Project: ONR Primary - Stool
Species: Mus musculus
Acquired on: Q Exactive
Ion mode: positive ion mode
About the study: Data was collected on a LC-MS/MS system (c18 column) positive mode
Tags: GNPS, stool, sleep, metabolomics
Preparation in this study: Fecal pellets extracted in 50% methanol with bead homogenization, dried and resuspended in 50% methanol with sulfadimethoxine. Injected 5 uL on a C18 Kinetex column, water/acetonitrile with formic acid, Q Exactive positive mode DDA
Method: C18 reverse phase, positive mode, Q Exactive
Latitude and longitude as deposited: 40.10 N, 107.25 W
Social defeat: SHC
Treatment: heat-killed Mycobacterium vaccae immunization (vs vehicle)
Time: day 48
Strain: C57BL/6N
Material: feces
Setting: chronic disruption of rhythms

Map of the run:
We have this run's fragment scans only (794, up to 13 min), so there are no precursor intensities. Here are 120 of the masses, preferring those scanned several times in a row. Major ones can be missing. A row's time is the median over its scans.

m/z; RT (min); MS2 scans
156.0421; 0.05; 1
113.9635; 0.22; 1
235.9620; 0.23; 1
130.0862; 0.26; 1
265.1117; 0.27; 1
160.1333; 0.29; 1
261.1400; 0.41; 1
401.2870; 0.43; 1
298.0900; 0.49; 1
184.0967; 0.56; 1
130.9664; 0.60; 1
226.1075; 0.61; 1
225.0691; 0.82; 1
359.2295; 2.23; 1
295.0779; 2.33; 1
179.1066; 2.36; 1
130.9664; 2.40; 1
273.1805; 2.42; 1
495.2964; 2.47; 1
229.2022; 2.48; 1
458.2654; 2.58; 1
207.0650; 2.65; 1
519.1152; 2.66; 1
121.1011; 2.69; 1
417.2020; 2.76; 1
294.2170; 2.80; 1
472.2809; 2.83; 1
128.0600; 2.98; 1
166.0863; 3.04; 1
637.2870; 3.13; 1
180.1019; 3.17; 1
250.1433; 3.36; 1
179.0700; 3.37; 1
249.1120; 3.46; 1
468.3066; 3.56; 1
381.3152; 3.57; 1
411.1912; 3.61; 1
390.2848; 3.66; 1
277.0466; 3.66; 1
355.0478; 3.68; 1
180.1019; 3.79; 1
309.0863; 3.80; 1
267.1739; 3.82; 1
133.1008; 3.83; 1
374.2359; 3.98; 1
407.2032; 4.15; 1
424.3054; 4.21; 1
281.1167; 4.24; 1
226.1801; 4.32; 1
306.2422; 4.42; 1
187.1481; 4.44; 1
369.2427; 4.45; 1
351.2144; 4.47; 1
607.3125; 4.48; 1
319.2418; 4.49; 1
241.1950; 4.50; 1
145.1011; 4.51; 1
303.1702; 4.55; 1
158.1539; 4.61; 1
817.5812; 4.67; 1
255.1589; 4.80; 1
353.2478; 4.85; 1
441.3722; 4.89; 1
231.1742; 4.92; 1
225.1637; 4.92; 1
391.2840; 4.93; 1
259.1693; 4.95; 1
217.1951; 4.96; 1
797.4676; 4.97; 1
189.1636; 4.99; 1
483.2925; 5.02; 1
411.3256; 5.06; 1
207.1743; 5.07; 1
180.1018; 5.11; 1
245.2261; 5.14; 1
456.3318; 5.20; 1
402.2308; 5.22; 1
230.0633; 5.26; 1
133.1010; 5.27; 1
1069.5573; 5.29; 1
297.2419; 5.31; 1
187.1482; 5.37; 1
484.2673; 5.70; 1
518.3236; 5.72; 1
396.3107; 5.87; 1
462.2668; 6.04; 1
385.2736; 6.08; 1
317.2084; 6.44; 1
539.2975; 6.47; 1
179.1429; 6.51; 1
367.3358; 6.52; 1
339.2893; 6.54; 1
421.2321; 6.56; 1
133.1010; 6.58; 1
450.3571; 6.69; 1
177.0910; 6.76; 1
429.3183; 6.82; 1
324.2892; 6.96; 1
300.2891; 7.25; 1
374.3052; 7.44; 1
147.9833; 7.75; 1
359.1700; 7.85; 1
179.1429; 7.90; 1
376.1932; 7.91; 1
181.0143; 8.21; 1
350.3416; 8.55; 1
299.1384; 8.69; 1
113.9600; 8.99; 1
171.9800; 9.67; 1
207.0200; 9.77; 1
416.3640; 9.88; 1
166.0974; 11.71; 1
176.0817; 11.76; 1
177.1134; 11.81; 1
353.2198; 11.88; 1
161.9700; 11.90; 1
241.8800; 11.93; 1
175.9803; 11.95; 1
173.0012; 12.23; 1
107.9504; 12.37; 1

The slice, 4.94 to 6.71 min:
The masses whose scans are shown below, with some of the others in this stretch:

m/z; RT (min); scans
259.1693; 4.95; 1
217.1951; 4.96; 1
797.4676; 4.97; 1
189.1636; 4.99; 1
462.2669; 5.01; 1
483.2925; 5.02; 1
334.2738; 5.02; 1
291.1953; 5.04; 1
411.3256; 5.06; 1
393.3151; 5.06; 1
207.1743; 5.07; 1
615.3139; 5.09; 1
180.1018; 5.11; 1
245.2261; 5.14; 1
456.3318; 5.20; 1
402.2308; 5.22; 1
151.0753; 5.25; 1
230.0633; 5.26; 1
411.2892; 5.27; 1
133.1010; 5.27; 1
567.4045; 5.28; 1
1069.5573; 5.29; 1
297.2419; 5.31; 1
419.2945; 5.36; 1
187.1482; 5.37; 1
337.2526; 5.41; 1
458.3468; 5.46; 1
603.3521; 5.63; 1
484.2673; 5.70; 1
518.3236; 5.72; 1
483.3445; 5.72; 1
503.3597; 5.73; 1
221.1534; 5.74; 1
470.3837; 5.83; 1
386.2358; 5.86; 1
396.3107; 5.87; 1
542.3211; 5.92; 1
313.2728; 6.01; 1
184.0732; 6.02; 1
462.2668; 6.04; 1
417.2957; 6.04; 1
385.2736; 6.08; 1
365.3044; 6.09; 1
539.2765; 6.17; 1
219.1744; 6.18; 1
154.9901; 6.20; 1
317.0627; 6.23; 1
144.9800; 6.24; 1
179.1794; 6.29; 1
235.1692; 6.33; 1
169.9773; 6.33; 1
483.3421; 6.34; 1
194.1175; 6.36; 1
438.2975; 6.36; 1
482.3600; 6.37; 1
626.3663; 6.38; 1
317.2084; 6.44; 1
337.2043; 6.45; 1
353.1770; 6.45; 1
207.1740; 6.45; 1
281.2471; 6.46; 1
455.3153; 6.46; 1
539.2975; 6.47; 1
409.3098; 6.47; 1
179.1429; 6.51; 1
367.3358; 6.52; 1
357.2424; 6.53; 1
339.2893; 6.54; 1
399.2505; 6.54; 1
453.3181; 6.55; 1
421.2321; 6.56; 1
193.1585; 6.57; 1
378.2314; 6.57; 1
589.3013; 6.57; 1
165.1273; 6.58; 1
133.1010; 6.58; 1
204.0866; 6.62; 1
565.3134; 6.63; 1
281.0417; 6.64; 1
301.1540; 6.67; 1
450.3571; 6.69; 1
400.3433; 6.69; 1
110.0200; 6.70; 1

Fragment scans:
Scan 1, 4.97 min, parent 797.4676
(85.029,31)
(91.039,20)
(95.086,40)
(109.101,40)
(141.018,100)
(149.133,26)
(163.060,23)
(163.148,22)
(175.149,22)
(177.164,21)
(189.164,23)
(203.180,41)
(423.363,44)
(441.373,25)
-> Tentatively Soyasaponin III, CC1(C)CC(O)C2(C)CCC3(C)C(=CCC4C5(C)CCC(OC6OC(C(=O)O)C(O)C(O)C6OC6OC(CO)C(O)C(O)C6O)C(C)(CO)C5CCC43C)C2C1 or a related isomer (C42H68O14, [M+H]+).
Ranked candidates for C42H68O14 [M+H]+: 0.29 Soyasaponin III, CC1(C)CC(O)C2(C)CCC3(C)C(=CCC4C5(C)CCC(OC6OC(C(=O)O)C(O)C(O)C6OC6OC(CO)C(O)C(O)C6O)C(C)(CO)C5CCC43C)C2C1 | 0.71 not listed
Assigned peaks: 441.373: C30H49O2+ | 423.363: C30H47O+ | 203.180: C15H23+ | 189.164: C14H21+ | 177.164: C13H21+ | 175.149: C13H19+ | 163.148: C12H19+ | 163.060: C6H11O5+ | 149.133: C11H17+ | 141.018: C6H5O4+ | 109.101: C8H13+ | 95.086: C7H11+ | 91.039: C3H7O3+ | 85.029: C4H5O2+

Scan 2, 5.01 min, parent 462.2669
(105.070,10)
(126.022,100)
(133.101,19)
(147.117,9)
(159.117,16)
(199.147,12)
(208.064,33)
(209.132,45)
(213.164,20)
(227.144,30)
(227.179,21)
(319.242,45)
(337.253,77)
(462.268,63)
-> Tentative composition C26H40NO4S+.
Assigned peaks: 462.268: C26H40NO4S+ (precursor) | 337.253: C24H33O+ | 319.242: C24H31+ | 227.179: C17H23+ | 227.144: C16H19O+ | 213.164: C16H21+ | 209.132: C16H17+ | 208.064: C7H14NO4S+ | 159.117: C12H15+ | 147.117: C11H15+ | 133.101: C10H13+ | 126.022: C2H8NO3S+ | 105.070: C8H9+

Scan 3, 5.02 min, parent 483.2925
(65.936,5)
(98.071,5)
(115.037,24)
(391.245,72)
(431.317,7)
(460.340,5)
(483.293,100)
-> By mass alone: 98.071 C4H8N3+. Ranked ion formulas (unconfirmed): C24H44NaO8+ 0.14; C22H39N6O6+ 0.11.

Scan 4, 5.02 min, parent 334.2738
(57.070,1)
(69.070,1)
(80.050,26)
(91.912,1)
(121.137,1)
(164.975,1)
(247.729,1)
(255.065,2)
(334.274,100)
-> Likely 16-pyridin-1-ium-1-ylhexadecanoic acid, O=C(O)CCCCCCCCCCCCCCC[n+]1ccccc1 or a close isomer (C21H36NO2, [M]+).
Assigned peaks: 334.274: C21H36NO2+ (precursor) | 80.050: C5H6N+ | 69.070: C5H9+

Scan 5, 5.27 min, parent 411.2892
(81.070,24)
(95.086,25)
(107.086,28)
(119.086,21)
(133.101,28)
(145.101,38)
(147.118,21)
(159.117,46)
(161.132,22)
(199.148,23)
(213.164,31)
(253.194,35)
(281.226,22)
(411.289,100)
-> Tentative composition C27H39O3+.
Assigned peaks: 411.289: C27H39O3+ (precursor) | 281.226: C21H29+ | 253.194: C19H25+ | 213.164: C16H21+ | 199.148: C15H19+ | 161.132: C12H17+ | 159.117: C12H15+ | 147.118: C11H15+ | 145.101: C11H13+ | 133.101: C10H13+ | 119.086: C9H11+ | 107.086: C8H11+ | 95.086: C7H11+ | 81.070: C6H9+

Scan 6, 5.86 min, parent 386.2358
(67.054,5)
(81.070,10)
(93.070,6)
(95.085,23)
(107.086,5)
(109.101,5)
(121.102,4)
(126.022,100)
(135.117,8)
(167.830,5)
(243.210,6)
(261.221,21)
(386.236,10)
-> A weak lead: FA 18:3 amide of taurine, C20H35NO4S, [M+H]+.
Assigned peaks: 386.236: C20H36NO4S+ (precursor) | 261.221: C18H29O+ | 135.117: C10H15+ | 126.022: C2H8NO3S+ | 121.102: C9H13+ | 109.101: C8H13+ | 107.086: C8H11+ | 95.085: C7H11+ | 93.070: C7H9+ | 81.070: C6H9+ | 67.054: C5H7+

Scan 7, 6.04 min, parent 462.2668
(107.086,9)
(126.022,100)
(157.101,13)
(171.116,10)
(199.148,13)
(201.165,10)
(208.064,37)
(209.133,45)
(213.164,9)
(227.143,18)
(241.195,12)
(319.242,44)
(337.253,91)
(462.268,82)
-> Tentative composition C26H40NO4S+.
Assigned peaks: 462.268: C26H40NO4S+ (precursor) | 337.253: C24H33O+ | 319.242: C24H31+ | 241.195: C18H25+ | 227.143: C16H19O+ | 213.164: C16H21+ | 209.133: C16H17+ | 208.064: C7H14NO4S+ | 201.165: C15H21+ | 199.148: C15H19+ | 171.116: C13H15+ | 157.101: C12H13+ | 126.022: C2H8NO3S+ | 107.086: C8H11+

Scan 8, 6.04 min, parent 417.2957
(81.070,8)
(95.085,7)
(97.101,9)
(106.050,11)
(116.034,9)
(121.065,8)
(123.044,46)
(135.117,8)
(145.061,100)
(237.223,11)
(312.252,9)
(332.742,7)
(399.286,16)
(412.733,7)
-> C21H41N2O6+; most likely C21H40N2O6 as [M+H]+. No structure assigned. Likely class: Carboxylic acids and derivatives.
Ranked candidates for C21H40N2O6 [M+H]+: 0.14 CCCCCCCCCCCCCC(O)CC(=O)NCC(=O)NC(CO)C(=O)O (in silico) | 0.06 CC(C)CCCCCCCCCCC(O)CC(=O)NCC(=O)NC(CO)C(=O)O (in silico) | 0.80 not listed
Assigned peaks: 399.286: C21H39N2O5+ (H2O lost) | 145.061: C5H9N2O3+ | 135.117: C10H15+ | 123.044: C7H7O2+ | 121.065: C8H9O+ | 116.034: C4H6NO3+ | 106.050: C3H8NO3+ | 97.101: C7H13+ | 95.085: C7H11+ | 81.070: C6H9+

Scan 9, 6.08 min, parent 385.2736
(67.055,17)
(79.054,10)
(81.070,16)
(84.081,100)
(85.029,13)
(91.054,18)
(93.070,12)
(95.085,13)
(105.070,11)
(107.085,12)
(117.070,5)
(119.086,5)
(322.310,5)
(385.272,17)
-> By mass alone: 119.086 C9H11+, 107.085 C8H11+, 105.070 C8H9+, 95.085 C7H11+, 93.070 C7H9+, 91.054 C7H7+, 85.029 C4H5O2+, 84.081 C5H10N+, 81.070 C6H9+, 79.054 C6H7+, 67.055 C5H7+. Often a marker: 91.054 (benzyl or tropylium), 84.081 (lysine or pipecolate immonium); isomers are possible.

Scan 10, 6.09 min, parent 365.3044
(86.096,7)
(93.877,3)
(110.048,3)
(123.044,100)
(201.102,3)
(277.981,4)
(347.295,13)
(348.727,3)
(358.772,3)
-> Tentative composition C23H41O3+.
Assigned peaks: 347.295: C23H39O2+ (H2O lost) | 123.044: C7H7O2+

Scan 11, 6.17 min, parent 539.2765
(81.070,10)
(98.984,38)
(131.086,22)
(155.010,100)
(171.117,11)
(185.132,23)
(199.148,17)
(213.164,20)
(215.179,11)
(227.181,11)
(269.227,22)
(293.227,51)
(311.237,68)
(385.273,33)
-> By mass alone: 171.117 C13H15+, 131.086 C10H11+, 81.070 C6H9+. Ranked ion formulas (unconfirmed): C28H44O8P+ 0.40.

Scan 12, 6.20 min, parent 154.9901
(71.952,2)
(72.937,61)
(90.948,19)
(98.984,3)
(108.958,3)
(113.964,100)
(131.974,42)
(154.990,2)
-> Reads as inorganic or metal-containing ion.

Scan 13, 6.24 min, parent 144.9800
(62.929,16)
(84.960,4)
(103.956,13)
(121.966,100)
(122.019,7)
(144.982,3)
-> Reads as inorganic or metal-containing ion. This scan alone may not settle the call.

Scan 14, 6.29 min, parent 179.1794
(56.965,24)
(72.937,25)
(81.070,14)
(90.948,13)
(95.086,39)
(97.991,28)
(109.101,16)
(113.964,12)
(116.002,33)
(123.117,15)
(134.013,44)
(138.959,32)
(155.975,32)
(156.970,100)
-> Composition C13H23+; not identified further. This scan alone may not settle the call. Some main peaks are unassigned, so the spectrum may be mixed.

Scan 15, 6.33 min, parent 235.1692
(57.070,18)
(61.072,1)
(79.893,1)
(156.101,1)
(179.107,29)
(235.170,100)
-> C15H23O2+; most likely C15H22O2 as [M+H]+. No structure assigned.
Ranked candidates for C15H22O2 [M+H]+: 0.32 3,5-Ditert-butyl-4-hydroxybenzaldehyde, CC(C)(C)c1cc(C=O)cc(C(C)(C)C)c1O | 0.07 butan-2-yl 4-tert-butylbenzoate, CCC(C)OC(=O)c1ccc(C(C)(C)C)cc1 | 0.06 3,5-Di-tert-butylsalicylaldehyde, CC(C)(C)c1cc(C=O)c(O)c(C(C)(C)C)c1 | 0.04 2-methylpropyl 4-butylbenzoate, CCCCc1ccc(C(=O)OCC(C)C)cc1 | 0.51 not listed
Assigned peaks: 235.170: C15H23O2+ (precursor) | 179.107: C11H15O2+ (C4H8 lost) | 57.070: C4H9+

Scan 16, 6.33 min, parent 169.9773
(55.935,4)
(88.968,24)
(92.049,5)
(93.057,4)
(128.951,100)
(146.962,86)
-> Reads as inorganic or metal-containing ion.

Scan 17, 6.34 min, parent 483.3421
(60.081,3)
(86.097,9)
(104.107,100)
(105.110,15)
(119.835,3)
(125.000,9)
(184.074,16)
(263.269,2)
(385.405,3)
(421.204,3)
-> Tentative composition C26H47N2O6+. This scan alone may not settle the call.
Ranked candidates for C26H46N2O6 [M+H]+: 0.11 COCCCOc1cc(COCC(N)C(O)CC(C(=O)NC(CO)C(C)C)C(C)C)ccc1C | 0.89 not listed
Assigned peaks: 104.107: C5H14NO+ | 86.097: C5H12N+

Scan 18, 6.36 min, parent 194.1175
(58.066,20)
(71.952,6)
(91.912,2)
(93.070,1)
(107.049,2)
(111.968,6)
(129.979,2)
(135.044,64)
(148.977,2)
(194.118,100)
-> Tentatively (4-carboxyphenyl)methyl-trimethylazanium, C[N+](C)(C)Cc1ccc(C(=O)O)cc1 (C11H16NO2, [M]+).
Ranked candidates for C11H16NO2 [M]+: 0.58 (4-carboxyphenyl)methyl-trimethylazanium, C[N+](C)(C)Cc1ccc(C(=O)O)cc1 | 0.06 (3-carboxyphenyl)methyl-trimethylazanium, C[N+](C)(C)Cc1cccc(C(=O)O)c1 | 0.36 not listed
Assigned peaks: 194.118: C11H16NO2+ (precursor) | 135.044: C8H7O2+ (C3H9N lost) | 58.066: C3H8N+

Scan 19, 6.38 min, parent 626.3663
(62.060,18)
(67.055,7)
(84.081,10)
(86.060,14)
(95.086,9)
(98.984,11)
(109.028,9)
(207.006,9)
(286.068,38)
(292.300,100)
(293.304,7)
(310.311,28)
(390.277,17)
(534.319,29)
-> Tentative composition C29H57NO11P+.
Assigned peaks: 534.319: C26H49NO8P+ (C3H8O3 lost) | 390.277: C20H41NO4P+ | 310.311: C20H40NO+ | 292.300: C20H38N+ | 286.068: C8H17NO8P+ | 207.006: C6H8O6P+ | 109.028: C6H5O2+ | 98.984: H4O4P+ | 95.086: C7H11+ | 86.060: C4H8NO+ | 84.081: C5H10N+ | 67.055: C5H7+ | 62.060: C2H8NO+

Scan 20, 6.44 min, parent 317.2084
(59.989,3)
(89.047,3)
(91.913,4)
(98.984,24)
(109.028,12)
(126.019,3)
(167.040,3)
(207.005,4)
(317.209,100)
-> C18H30NaO3+; most likely C18H30O3 as [M+Na]+. No structure assigned. Another ion of the same compound would help confirm this.
Assigned peaks: 317.209: C18H30NaO3+ (precursor) | 109.028: C6H5O2+

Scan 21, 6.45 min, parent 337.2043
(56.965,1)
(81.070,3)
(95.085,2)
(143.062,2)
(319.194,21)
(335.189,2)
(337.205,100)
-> Precursor loses H2O to 319.194. By mass alone: 95.085 C7H11+, 81.070 C6H9+. Ranked ion formulas (unconfirmed): C19H30ClN2O+ 0.30.

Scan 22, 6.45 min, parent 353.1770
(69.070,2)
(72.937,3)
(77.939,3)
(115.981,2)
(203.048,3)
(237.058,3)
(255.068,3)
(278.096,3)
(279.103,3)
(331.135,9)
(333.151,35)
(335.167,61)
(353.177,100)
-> C20H22FN4O+; most likely C20H21FN4O as [M+H]+. No structure assigned. This scan alone may not settle the call.
Assigned peaks: 353.177: C20H22FN4O+ (precursor) | 335.167: C20H20FN4+ (H2O lost) | 255.068: C13H8FN4O+ (C7H14 lost) | 237.058: C13H6FN4+

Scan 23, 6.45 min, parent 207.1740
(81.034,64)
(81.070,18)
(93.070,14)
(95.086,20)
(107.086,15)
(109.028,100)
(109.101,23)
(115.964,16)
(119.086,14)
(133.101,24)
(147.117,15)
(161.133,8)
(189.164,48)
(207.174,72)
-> Composition C14H23O+; not identified further.
Assigned peaks: 207.174: C14H23O+ (precursor) | 189.164: C14H21+ (H2O lost) | 161.133: C12H17+ (C2H6O lost) | 147.117: C11H15+ (C3H8O lost) | 133.101: C10H13+ (C4H10O lost) | 119.086: C9H11+ (C5H12O lost) | 109.101: C8H13+ (C6H10O lost) | 107.086: C8H11+ | 95.086: C7H11+ | 93.070: C7H9+ | 81.070: C6H9+ | 81.034: C5H5O+

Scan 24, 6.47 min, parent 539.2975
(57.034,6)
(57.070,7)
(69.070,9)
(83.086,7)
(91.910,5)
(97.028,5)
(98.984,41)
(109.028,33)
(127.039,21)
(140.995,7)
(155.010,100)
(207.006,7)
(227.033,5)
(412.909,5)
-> By mass alone: 127.039 C6H7O3+, 109.028 C6H5O2+, 83.086 C6H11+, 69.070 C5H9+, 57.070 C4H9+, 57.034 C3H5O+. Ranked ion formulas (unconfirmed): C25H48O10P+ 0.50.

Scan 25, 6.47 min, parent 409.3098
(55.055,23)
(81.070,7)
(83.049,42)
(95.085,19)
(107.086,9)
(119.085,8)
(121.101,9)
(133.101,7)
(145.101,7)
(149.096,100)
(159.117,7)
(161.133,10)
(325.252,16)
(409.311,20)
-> Tentative composition C28H41O2+.
Assigned peaks: 409.311: C28H41O2+ (precursor) | 325.252: C23H33O+ (C5H8O lost) | 161.133: C12H17+ | 159.117: C12H15+ | 149.096: C10H13O+ | 145.101: C11H13+ | 133.101: C10H13+ | 121.101: C9H13+ | 119.085: C9H11+ | 107.086: C8H11+ | 95.085: C7H11+ | 83.049: C5H7O+ | 81.070: C6H9+ | 55.055: C4H7+

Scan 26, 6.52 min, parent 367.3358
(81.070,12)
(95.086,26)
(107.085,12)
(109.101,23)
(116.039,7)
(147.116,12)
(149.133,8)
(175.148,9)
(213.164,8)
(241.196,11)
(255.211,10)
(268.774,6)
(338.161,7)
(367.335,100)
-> Tentative composition C27H43+.
Assigned peaks: 367.335: C27H43+ (precursor) | 255.211: C19H27+ | 241.196: C18H25+ | 213.164: C16H21+ | 175.148: C13H19+ | 149.133: C11H17+ | 147.116: C11H15+ | 109.101: C8H13+ | 107.085: C8H11+ | 95.086: C7H11+ | 81.070: C6H9+

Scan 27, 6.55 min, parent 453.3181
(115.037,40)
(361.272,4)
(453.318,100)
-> C24H46NaO6+; most likely C24H46O6 as [M+Na]+. No structure assigned.
Assigned peaks: 453.318: C24H46NaO6+ (precursor) | 361.272: C21H38NaO3+ (C3H8O3 lost) | 115.037: C3H8NaO3+

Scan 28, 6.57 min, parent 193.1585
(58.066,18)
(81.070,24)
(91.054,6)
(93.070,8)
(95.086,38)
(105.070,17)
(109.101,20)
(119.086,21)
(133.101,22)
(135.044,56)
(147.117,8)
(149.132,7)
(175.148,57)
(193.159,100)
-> C13H21O+; most likely C13H20O as [M+H]+. No structure assigned.
Assigned peaks: 193.159: C13H21O+ (precursor) | 175.148: C13H19+ (H2O lost) | 149.132: C11H17+ (C2H4O lost) | 147.117: C11H15+ (C2H6O lost) | 133.101: C10H13+ (C3H8O lost) | 119.086: C9H11+ (C4H10O lost) | 109.101: C8H13+ (C5H8O lost) | 105.070: C8H9+ (C5H12O lost) | 95.086: C7H11+ (C6H10O lost) | 93.070: C7H9+ | 91.054: C7H7+ | 81.070: C6H9+

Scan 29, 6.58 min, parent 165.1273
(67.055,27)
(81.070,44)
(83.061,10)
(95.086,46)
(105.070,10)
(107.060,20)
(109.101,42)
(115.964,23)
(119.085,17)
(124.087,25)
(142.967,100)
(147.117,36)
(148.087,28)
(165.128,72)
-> Composition C11H17O+; not identified further.
Assigned peaks: 165.128: C11H17O+ (precursor) | 147.117: C11H15+ (H2O lost) | 119.085: C9H11+ (C2H6O lost) | 109.101: C8H13+ (C3H4O lost) | 105.070: C8H9+ (C3H8O lost) | 95.086: C7H11+ (C4H6O lost) | 81.070: C6H9+ (C5H8O lost) | 67.055: C5H7+ (C6H10O lost)

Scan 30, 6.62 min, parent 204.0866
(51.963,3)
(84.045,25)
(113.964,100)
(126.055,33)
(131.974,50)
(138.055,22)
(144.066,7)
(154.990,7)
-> Composition C8H14NO5+; not identified further. Some main peaks are unassigned, so the spectrum may be mixed.

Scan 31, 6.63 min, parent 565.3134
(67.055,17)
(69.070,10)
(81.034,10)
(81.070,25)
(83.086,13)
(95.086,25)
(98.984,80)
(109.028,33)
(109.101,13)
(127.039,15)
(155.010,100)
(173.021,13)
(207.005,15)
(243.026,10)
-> Tentative composition C27H50O10P+. Likely class: Glycerophospholipids.
Assigned peaks: 243.026: C6H12O8P+ | 207.005: C6H8O6P+ | 173.021: C3H10O6P+ | 155.010: C3H8O5P+ | 127.039: C6H7O3+ | 109.101: C8H13+ | 109.028: C6H5O2+ | 98.984: H4O4P+ | 95.086: C7H11+ | 83.086: C6H11+ | 81.070: C6H9+ | 81.034: C5H5O+ | 69.070: C5H9+ | 67.055: C5H7+

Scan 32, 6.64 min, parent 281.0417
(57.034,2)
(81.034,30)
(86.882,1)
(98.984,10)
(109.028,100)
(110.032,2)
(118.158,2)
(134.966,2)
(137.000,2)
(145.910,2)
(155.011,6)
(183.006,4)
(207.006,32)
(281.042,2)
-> Ranked ion formulas (unconfirmed): C9H14O8P+ 0.67; C14H10NaO5+ 0.25. The first would be C9H13O8P as [M+H]+. Under C9H14O8P+: fragments: 207.006 C6H8O6P+, 155.011 C3H8O5P+, 109.028 C6H5O2+, 98.984 H4O4P+, 81.034 C5H5O+.

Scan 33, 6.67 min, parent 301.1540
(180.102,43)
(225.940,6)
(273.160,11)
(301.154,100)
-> C17H21N2O3+; most likely C17H20N2O3 as [M+H]+. No structure assigned.
Assigned peaks: 301.154: C17H21N2O3+ (precursor) | 273.160: C16H21N2O2+ (CO lost) | 180.102: C10H14NO2+

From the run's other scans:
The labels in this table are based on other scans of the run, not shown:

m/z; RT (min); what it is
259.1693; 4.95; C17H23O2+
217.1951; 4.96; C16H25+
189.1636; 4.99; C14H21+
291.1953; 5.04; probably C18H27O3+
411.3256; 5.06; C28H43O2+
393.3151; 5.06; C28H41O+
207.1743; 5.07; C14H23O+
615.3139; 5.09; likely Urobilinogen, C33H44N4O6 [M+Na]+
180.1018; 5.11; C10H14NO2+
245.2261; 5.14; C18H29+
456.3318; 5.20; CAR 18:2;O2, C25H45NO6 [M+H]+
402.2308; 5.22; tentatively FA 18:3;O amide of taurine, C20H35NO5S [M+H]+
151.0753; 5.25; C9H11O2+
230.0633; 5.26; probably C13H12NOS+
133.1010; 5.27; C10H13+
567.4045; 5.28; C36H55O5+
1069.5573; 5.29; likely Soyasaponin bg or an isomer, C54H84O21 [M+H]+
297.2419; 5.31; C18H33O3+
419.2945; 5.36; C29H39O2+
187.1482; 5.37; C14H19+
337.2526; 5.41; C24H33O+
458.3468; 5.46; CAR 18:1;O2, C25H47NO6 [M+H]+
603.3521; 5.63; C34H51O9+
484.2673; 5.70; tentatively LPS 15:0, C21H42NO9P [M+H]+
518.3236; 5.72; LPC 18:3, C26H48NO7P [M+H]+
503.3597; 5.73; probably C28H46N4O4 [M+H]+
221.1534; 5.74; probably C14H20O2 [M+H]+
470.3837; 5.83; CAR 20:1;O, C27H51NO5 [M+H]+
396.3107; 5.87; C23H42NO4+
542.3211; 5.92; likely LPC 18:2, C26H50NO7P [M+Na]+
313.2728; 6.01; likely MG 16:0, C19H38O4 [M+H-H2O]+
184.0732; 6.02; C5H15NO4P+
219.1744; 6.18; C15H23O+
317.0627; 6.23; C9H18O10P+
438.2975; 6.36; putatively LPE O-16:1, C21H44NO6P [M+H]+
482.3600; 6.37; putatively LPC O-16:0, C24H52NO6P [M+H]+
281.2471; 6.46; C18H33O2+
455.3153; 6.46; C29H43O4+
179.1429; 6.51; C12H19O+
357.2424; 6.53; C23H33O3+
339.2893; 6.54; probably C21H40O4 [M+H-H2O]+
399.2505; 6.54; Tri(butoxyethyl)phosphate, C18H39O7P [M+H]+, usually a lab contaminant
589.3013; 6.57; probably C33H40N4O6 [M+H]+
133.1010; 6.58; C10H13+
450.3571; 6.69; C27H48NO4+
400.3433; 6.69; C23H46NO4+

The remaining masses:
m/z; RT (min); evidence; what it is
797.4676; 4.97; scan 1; tentatively Soyasaponin III or an isomer, C42H68O14 [M+H]+
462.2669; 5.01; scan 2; tentatively C26H40NO4S+
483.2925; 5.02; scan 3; unknown
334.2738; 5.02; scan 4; likely 16-pyridin-1-ium-1-ylhexadecanoic acid or an isomer, C21H36NO2 [M]+
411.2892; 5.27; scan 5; tentatively C27H39O3+
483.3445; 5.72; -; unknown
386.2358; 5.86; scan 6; tentatively FA 18:3 amide of taurine, C20H35NO4S [M+H]+
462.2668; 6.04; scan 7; tentatively C26H40NO4S+
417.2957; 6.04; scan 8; probably C21H40N2O6 [M+H]+
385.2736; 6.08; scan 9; unknown
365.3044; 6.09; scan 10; tentatively C23H41O3+
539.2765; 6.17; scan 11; unknown
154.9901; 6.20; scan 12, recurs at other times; probably an inorganic or metal-containing ion (perhaps background, or a peak's tail)
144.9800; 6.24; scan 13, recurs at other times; probably an inorganic or metal-containing ion (perhaps background, or a peak's tail)
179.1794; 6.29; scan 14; probably C13H23+ (the spectrum may be mixed)
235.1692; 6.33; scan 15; probably C15H22O2 [M+H]+
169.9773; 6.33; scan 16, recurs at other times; probably an inorganic or metal-containing ion (perhaps background, or a peak's tail)
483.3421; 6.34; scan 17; tentatively C26H47N2O6+
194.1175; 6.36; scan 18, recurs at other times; tentatively (4-carboxyphenyl)methyl-trimethylazanium, C11H16NO2 [M]+, usually a lab contaminant (perhaps background, or a peak's tail)
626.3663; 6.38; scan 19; tentatively C29H57NO11P+
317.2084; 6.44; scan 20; probably C18H30O3 [M+Na]+
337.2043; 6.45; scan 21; unknown
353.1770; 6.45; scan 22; probably C20H21FN4O [M+H]+
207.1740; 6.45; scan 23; C14H23O+
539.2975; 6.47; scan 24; unknown
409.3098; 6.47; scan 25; tentatively C28H41O2+
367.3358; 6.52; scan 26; tentatively C27H43+
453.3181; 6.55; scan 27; probably C24H46O6 [M+Na]+
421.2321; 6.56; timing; probably [M+Na]+ of the molecule that gives 399.2505 (Tri(butoxyethyl)phosphate), usually a lab contaminant
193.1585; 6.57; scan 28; probably C13H20O [M+H]+
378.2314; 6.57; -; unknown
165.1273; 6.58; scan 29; C11H17O+
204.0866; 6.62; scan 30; probably C8H14NO5+ (the spectrum may be mixed)
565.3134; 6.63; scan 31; tentatively C27H50O10P+
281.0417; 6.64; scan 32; unknown
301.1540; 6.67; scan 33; probably C17H20N2O3 [M+H]+
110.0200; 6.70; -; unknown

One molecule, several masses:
- At 6.54 min, 2 masses probably come from one molecule, Tri(butoxyethyl)phosphate (C18H39O7P), usually a lab contaminant: 399.2505 [M+H]+ and 421.2321 [M+Na]+.